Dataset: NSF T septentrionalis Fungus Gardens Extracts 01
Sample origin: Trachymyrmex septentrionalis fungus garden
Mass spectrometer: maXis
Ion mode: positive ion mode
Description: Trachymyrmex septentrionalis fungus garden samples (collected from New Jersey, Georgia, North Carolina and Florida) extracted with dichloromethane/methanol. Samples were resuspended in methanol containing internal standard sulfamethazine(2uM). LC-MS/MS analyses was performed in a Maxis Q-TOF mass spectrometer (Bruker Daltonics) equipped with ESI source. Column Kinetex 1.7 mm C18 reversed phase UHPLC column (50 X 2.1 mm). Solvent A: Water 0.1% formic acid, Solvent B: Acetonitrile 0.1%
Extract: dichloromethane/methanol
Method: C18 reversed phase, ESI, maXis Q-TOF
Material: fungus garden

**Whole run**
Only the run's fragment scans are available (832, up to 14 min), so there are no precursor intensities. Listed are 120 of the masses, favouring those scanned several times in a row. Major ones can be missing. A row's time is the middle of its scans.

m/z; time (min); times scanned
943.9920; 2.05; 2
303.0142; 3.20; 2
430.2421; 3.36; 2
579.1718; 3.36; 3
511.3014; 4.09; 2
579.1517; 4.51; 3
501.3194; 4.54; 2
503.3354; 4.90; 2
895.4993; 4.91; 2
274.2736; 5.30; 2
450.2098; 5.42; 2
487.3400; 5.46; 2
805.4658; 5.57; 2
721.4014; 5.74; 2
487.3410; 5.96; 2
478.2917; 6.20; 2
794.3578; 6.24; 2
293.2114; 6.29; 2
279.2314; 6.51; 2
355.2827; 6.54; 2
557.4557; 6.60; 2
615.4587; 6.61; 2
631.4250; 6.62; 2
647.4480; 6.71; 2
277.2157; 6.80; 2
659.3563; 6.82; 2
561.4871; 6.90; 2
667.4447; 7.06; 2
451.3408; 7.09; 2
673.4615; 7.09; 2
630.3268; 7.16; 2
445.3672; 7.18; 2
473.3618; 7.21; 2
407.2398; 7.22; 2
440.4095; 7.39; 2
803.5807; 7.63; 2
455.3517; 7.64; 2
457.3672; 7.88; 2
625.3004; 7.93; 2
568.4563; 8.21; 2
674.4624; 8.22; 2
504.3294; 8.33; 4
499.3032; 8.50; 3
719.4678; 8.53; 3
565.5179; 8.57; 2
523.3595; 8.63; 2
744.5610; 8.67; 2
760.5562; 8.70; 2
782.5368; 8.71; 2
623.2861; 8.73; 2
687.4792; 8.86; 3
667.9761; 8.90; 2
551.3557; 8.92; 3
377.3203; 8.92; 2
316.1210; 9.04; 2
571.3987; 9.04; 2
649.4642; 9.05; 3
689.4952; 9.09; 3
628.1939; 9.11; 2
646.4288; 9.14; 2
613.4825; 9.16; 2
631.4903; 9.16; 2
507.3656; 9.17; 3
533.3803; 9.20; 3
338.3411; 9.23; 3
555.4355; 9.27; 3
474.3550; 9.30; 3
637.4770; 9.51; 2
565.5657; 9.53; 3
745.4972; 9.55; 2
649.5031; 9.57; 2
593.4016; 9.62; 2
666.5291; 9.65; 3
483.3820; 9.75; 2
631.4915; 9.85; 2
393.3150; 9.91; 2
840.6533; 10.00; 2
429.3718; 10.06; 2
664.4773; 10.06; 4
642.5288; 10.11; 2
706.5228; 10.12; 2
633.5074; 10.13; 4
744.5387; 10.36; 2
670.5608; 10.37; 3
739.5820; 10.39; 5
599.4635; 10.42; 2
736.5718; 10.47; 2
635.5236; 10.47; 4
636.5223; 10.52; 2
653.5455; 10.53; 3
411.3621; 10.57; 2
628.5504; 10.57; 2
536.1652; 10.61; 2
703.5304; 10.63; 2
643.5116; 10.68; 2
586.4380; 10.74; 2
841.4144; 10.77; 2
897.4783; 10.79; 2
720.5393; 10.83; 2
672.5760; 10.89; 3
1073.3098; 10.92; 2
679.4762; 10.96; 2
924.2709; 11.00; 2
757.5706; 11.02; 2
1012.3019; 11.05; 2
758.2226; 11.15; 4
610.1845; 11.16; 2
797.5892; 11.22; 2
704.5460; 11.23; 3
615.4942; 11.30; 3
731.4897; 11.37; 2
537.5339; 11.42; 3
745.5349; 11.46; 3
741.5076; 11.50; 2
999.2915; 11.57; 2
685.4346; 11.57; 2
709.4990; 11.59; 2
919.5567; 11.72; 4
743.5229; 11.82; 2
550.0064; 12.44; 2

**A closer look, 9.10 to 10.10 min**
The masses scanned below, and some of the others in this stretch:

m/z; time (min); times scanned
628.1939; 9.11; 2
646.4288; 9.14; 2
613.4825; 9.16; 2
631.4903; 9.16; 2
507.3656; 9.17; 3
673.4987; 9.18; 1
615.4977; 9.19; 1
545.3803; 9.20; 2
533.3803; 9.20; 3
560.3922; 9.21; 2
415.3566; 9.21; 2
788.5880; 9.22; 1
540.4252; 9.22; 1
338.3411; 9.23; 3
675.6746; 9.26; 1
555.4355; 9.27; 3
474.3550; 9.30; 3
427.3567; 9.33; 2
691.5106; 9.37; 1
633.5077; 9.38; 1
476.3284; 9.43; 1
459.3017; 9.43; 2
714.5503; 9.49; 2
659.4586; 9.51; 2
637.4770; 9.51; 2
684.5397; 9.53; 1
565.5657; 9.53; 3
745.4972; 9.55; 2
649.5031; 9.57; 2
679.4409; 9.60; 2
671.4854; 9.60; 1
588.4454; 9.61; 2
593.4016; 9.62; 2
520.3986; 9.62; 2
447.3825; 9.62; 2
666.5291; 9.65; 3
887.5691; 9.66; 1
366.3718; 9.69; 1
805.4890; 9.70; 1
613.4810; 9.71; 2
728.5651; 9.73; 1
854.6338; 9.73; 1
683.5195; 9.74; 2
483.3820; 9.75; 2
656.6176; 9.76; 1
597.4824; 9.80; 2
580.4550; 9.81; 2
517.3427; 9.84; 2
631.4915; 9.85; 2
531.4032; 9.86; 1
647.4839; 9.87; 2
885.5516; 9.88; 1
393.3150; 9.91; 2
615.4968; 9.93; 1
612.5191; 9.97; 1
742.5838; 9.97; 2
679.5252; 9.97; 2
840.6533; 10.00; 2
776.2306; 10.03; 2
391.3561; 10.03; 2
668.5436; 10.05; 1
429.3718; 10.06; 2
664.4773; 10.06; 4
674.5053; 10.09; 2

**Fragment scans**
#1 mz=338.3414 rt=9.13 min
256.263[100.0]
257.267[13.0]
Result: Likely formula C22H43NO ([M+H]+, ion C22H44NO+). Confidence 0.93.
Structure candidates for C22H43NO [M+H]+, most likely first:
N-cyclohexylhexadecanamide, CCCCCCCCCCCCCCCC(=O)NC1CCCCC1: 34%
other: 66%
Peaks:
256.263 C16H34NO+ loss of C6H10

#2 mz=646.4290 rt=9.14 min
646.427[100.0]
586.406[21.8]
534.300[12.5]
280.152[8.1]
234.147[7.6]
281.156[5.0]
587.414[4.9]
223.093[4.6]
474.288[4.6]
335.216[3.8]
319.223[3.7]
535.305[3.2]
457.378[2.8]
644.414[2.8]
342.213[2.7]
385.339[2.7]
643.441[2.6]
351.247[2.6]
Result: Ion formula probably C35H61NNaO8+. Confidence 0.58.
Peaks:
646.427 C35H61NNaO8+ precursor
587.414 C33H58NNaO6+•
586.406 C33H57NNaO6+ loss of C2H4O2
342.213 C14H32NO8+
319.223 C18H32NaO3+
280.152 C13H23NNaO4+
234.147 C12H21NNaO2+
223.093 C10H16NaO4+

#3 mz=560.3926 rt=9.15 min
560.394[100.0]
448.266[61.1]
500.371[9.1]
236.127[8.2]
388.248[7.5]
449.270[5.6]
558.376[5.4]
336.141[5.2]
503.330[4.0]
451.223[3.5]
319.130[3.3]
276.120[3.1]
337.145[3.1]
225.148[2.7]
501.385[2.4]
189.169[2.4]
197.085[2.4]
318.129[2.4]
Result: Likely formula C31H55NO6 ([M+Na]+, ion C31H55NNaO6+). A better scan would help confirm this. Confidence 0.77.
Peaks:
560.394 C31H55NNaO6+ precursor
500.371 C29H51NNaO4+ loss of C2H4O2
448.266 C23H39NNaO6+
336.141 C15H23NNaO6+
276.120 C13H19NNaO4+
236.127 C13H18NO3+
225.148 C13H21O3+

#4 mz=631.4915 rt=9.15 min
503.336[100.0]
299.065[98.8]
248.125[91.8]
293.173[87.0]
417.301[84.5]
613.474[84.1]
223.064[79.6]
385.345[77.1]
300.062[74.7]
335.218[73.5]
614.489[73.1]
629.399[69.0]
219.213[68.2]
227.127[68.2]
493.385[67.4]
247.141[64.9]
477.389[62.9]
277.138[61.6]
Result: Ion formula probably C39H67O6+. This ion alone may not settle the call. Some main peaks are unassigned, so the spectrum may be mixed.

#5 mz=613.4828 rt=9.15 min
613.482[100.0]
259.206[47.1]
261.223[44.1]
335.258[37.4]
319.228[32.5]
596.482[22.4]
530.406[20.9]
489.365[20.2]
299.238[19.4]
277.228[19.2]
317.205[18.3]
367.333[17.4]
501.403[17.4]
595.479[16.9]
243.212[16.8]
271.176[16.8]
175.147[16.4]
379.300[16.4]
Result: Likely formula C39H64O5 ([M+H]+, ion C39H65O5+).

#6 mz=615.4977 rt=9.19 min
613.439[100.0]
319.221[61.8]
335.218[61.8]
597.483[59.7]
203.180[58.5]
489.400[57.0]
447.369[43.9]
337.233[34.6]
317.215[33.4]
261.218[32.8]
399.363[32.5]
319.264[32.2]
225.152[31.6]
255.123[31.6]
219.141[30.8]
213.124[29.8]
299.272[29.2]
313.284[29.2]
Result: Ion formula probably C39H67O5+. A better scan would help confirm this.

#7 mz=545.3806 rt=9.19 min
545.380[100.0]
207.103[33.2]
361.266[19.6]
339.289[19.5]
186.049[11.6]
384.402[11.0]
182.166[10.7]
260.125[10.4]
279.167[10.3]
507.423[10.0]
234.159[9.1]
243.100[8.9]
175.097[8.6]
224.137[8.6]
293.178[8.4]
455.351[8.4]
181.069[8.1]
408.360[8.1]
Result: Ion formula probably C31H54NaO6+. This ion alone may not settle the call.

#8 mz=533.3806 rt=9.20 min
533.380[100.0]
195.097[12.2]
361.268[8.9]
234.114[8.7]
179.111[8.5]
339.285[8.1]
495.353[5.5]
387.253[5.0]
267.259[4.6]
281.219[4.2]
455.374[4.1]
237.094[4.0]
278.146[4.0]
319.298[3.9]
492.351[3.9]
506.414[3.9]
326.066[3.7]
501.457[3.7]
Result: Ion formula probably C30H54NaO6+. This ion alone may not settle the call.

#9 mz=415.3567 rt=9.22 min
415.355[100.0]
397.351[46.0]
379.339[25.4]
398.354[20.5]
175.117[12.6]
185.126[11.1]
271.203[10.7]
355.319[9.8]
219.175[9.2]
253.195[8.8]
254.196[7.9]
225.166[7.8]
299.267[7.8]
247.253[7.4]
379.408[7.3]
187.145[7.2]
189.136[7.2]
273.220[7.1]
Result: Ion formula probably C28H47O2+.

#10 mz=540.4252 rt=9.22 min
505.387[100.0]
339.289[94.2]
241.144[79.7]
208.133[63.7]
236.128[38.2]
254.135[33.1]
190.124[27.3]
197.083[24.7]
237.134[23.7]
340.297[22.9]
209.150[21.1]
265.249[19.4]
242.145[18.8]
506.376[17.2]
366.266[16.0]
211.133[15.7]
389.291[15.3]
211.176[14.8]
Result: Ion formula probably C31H58NO6+. Confidence 0.78.
Peaks:
505.387 C31H53O5+ loss of H2O + NH3
389.291 C21H41O6+
339.289 C21H39O3+
241.144 C13H21O4+
237.134 C10H21O6+
236.128 C13H18NO3+
211.133 C12H19O3+
208.133 C12H18NO2+
197.083 C13H11NO+•

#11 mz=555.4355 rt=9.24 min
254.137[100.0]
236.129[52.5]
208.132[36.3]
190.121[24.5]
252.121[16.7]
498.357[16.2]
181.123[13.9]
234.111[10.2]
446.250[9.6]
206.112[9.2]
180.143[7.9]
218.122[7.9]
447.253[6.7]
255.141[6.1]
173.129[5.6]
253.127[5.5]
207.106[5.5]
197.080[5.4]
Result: Elutes with scan 3, and together they fit one molecule, C31H55NO6, as [M+Na]+ there and [M+NH4]+ here. The ion is then C31H59N2O6+.

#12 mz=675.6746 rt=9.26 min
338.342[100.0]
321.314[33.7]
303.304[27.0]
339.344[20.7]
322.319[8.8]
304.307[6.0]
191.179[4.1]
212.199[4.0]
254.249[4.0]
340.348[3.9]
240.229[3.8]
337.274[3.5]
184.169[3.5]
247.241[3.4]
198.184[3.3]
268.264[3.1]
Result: Appears at about the same time as scan 1, and together they fit one molecule, C22H43NO, as [M+H]+ there and [2M+H]+ here. The ion is then C44H87N2O2+.
Peaks:
338.342 C22H44NO+
321.314 C22H41O+
303.304 C22H39+
191.179 C14H23+

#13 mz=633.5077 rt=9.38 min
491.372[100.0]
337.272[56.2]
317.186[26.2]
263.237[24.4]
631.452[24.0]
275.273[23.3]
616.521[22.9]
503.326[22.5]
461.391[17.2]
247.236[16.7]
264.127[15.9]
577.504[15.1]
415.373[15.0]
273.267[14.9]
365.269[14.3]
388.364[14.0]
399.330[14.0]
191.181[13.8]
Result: Ion formula probably C39H69O6+. A better scan would help confirm this.

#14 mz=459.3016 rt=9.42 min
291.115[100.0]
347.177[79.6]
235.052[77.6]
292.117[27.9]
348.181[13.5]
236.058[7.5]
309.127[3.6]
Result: Likely formula C28H43O3P ([M+H]+, ion C28H44O3P+). Confidence 0.90. Likely class: Benzene and substituted derivatives.
Structure candidates for C28H43O3P [M+H]+, most likely first:
bis(2,4-ditert-butylphenyl) hydrogen phosphite, CC(C)(C)c1ccc(OP(O)Oc2ccc(C(C)(C)C)cc2C(C)(C)C)c(C(C)(C)C)c1: 49%
bis(3,5-ditert-butylphenyl) hydrogen phosphite, CC(C)(C)c1cc(OP(O)Oc2cc(C(C)(C)C)cc(C(C)(C)C)c2)cc(C(C)(C)C)c1: 3%
bis(3,4-ditert-butylphenyl) hydrogen phosphite, CC(C)(C)c1ccc(OP(O)Oc2ccc(C(C)(C)C)c(C(C)(C)C)c2)cc1C(C)(C)C: 3%
other: 45%
Peaks:
347.177 C20H28O3P+
291.115 C16H20O3P+
235.052 C12H12O3P+

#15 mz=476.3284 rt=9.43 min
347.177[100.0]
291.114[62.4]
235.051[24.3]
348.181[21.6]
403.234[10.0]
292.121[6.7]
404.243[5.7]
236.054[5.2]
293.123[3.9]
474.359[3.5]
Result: Appears at about the same time as scan 14, and together they fit one molecule, C28H43O3P, as [M+H]+ there and [M+NH4]+ here. [M+NH4]+ of C28H43O3P; best candidate, uncertain: bis(2,4-ditert-butylphenyl) hydrogen phosphite, CC(C)(C)c1ccc(OP(O)Oc2ccc(C(C)(C)C)cc2C(C)(C)C)c(C(C)(C)C)c1. Confidence 0.53. Likely class: Benzene and substituted derivatives. A better scan would help confirm this.
Structure candidates for C28H43O3P [M+NH4]+, most likely first:
bis(2,4-ditert-butylphenyl) hydrogen phosphite, CC(C)(C)c1ccc(OP(O)Oc2ccc(C(C)(C)C)cc2C(C)(C)C)c(C(C)(C)C)c1: 53%
other: 47%
Peaks:
347.177 C20H28O3P+
291.114 C16H20O3P+
235.051 C12H12O3P+

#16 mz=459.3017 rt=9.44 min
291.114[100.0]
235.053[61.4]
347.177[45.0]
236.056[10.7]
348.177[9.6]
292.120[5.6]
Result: Comes out with scan 15, and together they fit one molecule, C28H43O3P, as [M+NH4]+ there and [M+H]+ here. The ion is then C28H44O3P+.
Structure candidates for C28H43O3P [M+H]+, most likely first:
bis(2,4-ditert-butylphenyl) hydrogen phosphite, CC(C)(C)c1ccc(OP(O)Oc2ccc(C(C)(C)C)cc2C(C)(C)C)c(C(C)(C)C)c1: 49%
bis(3,5-ditert-butylphenyl) hydrogen phosphite, CC(C)(C)c1cc(OP(O)Oc2cc(C(C)(C)C)cc(C(C)(C)C)c2)cc(C(C)(C)C)c1: 3%
bis(3,4-ditert-butylphenyl) hydrogen phosphite, CC(C)(C)c1ccc(OP(O)Oc2ccc(C(C)(C)C)c(C(C)(C)C)c2)cc1C(C)(C)C: 3%
other: 45%
Peaks:
347.177 C20H28O3P+
291.114 C16H20O3P+
235.053 C12H12O3P+

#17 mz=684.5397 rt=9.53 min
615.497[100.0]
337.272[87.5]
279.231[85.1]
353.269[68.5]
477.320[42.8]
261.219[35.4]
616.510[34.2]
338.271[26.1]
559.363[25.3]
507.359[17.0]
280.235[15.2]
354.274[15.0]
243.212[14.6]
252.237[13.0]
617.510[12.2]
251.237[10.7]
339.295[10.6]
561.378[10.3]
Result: Ion formula probably C39H74NO8+. This ion alone may not settle the call.

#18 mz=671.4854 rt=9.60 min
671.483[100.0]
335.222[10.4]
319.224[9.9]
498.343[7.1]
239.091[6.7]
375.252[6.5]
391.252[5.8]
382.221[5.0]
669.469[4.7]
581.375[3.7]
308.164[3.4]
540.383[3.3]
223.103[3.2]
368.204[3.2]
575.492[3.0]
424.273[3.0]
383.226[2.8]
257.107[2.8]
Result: Ion formula probably C39H68NaO7+. This ion alone may not settle the call.

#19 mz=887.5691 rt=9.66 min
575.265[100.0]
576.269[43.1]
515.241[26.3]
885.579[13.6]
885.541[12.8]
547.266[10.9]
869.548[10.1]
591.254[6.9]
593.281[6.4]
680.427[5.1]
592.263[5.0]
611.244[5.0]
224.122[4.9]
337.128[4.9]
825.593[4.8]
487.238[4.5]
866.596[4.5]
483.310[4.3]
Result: Ion formula probably C55H75N4O6+. Confidence 0.57. Likely class: Tetrapyrroles and derivatives.
Peaks:
575.265 C35H35N4O4+
547.266 C31H37N3O6+•
515.241 C32H35O6+
487.238 C33H31N2O2+
337.128 C18H17N4O3+

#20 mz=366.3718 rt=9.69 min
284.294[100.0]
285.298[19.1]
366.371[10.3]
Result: [M+H]+ of C24H47NO; a weak lead is N-cyclohexyloctadecanamide, CCCCCCCCCCCCCCCCCC(=O)NC1CCCCC1 or something close to it. Confidence 0.66.
Peaks:
366.371 C24H48NO+ precursor
284.294 C18H38NO+ loss of C6H10

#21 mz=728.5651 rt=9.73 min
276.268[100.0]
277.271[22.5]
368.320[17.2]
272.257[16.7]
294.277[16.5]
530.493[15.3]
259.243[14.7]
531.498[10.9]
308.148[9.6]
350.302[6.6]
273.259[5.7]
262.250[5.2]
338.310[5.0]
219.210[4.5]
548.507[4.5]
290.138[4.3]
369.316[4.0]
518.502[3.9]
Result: [M+H]+ of HexCer 35:2;O3, C41H77NO9. Confidence 0.92.
Peaks:
531.498 C32H67O5+
530.493 C35H64NO2+
369.316 C26H41O+
308.148 C16H22NO5+
290.138 C16H20NO4+
276.268 C19H34N+
272.257 C16H34NO2+
259.243 C19H31+
219.210 C16H27+

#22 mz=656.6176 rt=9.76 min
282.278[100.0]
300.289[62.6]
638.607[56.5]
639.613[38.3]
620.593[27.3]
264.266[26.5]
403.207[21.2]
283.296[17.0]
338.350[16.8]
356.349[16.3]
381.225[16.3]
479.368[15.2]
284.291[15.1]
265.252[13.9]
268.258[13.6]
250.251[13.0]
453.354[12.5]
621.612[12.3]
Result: Likely formula C40H81NO5 ([M+H]+, ion C40H82NO5+).

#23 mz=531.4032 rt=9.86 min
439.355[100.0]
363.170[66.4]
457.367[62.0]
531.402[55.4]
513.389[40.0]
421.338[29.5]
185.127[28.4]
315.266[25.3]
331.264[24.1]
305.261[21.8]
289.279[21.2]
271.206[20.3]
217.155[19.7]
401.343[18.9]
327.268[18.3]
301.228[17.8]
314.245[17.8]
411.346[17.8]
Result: Composition C33H55O5+; not identified further.

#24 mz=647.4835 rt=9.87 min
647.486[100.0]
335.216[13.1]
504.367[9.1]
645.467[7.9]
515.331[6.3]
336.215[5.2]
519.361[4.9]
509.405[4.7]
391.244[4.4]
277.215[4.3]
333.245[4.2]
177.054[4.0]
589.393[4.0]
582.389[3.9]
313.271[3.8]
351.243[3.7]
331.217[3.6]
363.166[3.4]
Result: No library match. Tentative formulas, best first: C34H67N2O9+ 0.18.

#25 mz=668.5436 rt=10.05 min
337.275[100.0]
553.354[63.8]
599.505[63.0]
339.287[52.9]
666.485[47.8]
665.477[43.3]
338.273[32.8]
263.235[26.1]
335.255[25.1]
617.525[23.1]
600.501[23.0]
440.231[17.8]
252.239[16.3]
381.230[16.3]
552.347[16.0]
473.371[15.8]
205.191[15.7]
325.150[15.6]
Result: Ion formula probably C39H74NO7+. A better scan would help confirm this.

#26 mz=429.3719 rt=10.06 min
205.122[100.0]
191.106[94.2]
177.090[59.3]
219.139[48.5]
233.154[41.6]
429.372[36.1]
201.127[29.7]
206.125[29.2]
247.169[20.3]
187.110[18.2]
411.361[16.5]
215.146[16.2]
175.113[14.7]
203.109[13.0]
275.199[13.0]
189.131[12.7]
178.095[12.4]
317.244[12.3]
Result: Composition C29H49O2+; not identified further. Confidence 0.91.
Structure candidates, most likely first:
Cc1c(C)c2c(c(C)c1O)C=CC(C)(CCCC(C)CCCC(C)CCCC(C)C)O2 as [M+H]+: 14%
Tocopherylquinone, CC1=C(C)C(=O)C(CCC(C)(O)CCCC(C)CCCC(C)CCCC(C)C)=C(C)C1=O as [M+H-H2O]+: 4%
other: 82%
Peaks:
429.372 C29H49O2+ precursor
411.361 C29H47O+ loss of H2O
247.169 C16H23O2+
233.154 C15H21O2+
205.122 C13H17O2+
201.127 C14H17O+
191.106 C12H15O2+
177.090 C11H13O2+

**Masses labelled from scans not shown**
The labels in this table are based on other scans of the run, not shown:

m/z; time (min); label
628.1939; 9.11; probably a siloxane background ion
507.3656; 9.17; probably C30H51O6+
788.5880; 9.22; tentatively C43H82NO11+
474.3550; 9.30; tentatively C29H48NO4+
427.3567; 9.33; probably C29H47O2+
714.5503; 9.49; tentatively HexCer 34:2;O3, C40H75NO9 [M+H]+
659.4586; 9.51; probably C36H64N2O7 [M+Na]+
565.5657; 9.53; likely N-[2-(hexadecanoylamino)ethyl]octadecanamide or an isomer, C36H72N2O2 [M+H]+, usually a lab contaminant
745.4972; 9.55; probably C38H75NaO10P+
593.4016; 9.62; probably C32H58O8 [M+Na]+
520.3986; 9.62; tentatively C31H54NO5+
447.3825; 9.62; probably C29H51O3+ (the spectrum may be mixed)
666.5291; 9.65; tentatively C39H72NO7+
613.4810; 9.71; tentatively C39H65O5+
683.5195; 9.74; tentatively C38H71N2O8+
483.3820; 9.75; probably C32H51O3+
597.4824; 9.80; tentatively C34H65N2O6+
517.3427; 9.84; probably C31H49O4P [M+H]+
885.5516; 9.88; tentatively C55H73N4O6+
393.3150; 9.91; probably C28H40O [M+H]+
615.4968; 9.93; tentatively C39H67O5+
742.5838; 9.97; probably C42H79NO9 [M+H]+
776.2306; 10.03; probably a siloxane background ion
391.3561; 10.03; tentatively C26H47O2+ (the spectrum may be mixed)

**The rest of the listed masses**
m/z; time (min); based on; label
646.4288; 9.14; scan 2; tentatively C35H61NNaO8+
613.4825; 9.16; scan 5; probably C39H64O5 [M+H]+
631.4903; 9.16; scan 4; tentatively C39H67O6+ (the spectrum may be mixed)
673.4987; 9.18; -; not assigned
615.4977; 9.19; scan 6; tentatively C39H67O5+
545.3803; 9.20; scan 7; tentatively C31H54NaO6+
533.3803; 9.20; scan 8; tentatively C30H54NaO6+
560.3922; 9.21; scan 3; probably C31H55NO6 [M+Na]+
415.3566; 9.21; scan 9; tentatively C28H47O2+
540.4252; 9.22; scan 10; tentatively C31H58NO6+
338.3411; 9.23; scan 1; probably C22H43NO [M+H]+
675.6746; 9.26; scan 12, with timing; probably [2M+H]+ of the molecule that gives 338.3411 (C22H43NO)
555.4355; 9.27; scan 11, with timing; probably [M+NH4]+ of the molecule that gives 560.3922 (C31H55NO6)
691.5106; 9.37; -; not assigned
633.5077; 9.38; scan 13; tentatively C39H69O6+
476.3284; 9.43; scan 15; tentatively bis(2,4-ditert-butylphenyl) hydrogen phosphite, C28H43O3P [M+NH4]+, usually a lab contaminant
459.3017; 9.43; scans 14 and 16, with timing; probably [M+H]+ of the molecule that gives 476.3284 (C28H43O3P), usually a lab contaminant
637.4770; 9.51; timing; probably [M+H]+ of the molecule that gives 659.4586 (C36H64N2O7)
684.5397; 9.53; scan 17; tentatively C39H74NO8+
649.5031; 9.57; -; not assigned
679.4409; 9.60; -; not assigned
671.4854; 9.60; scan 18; tentatively C39H68NaO7+
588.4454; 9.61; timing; probably [M+NH4]+ of the molecule that gives 593.4016 (C32H58O8)
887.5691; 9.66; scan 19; tentatively C55H75N4O6+
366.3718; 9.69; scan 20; tentatively N-cyclohexyloctadecanamide or an isomer, C24H47NO [M+H]+, usually a lab contaminant
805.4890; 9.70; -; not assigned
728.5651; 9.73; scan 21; HexCer 35:2;O3, C41H77NO9 [M+H]+
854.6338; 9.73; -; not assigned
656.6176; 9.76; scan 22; probably C40H81NO5 [M+H]+
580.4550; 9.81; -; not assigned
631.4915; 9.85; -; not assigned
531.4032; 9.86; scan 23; probably C33H55O5+
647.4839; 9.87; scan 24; not assigned
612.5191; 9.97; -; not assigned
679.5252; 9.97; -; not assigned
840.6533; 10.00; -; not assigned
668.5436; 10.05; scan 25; tentatively C39H74NO7+
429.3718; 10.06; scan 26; C29H49O2+
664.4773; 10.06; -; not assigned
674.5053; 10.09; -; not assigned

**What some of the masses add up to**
- At 9.21 min, 2 masses probably come from one molecule, C31H55NO6: 560.3922 [M+Na]+ and 555.4355 [M+NH4]+.
- At 9.23 min, 2 masses probably come from one molecule, C22H43NO: 338.3411 [M+H]+ and 675.6746 [2M+H]+.
- At 9.43 min, 2 masses probably come from one molecule, tentatively bis(2,4-ditert-butylphenyl) hydrogen phosphite (C28H43O3P), usually a lab contaminant: 476.3284 [M+NH4]+ and 459.3017 [M+H]+.
- At 9.51 min, 2 masses probably come from one molecule, C36H64N2O7: 659.4586 [M+Na]+ and 637.4770 [M+H]+.
- At 9.62 min, 2 masses probably come from one molecule, C32H58O8: 593.4016 [M+Na]+ and 588.4454 [M+NH4]+.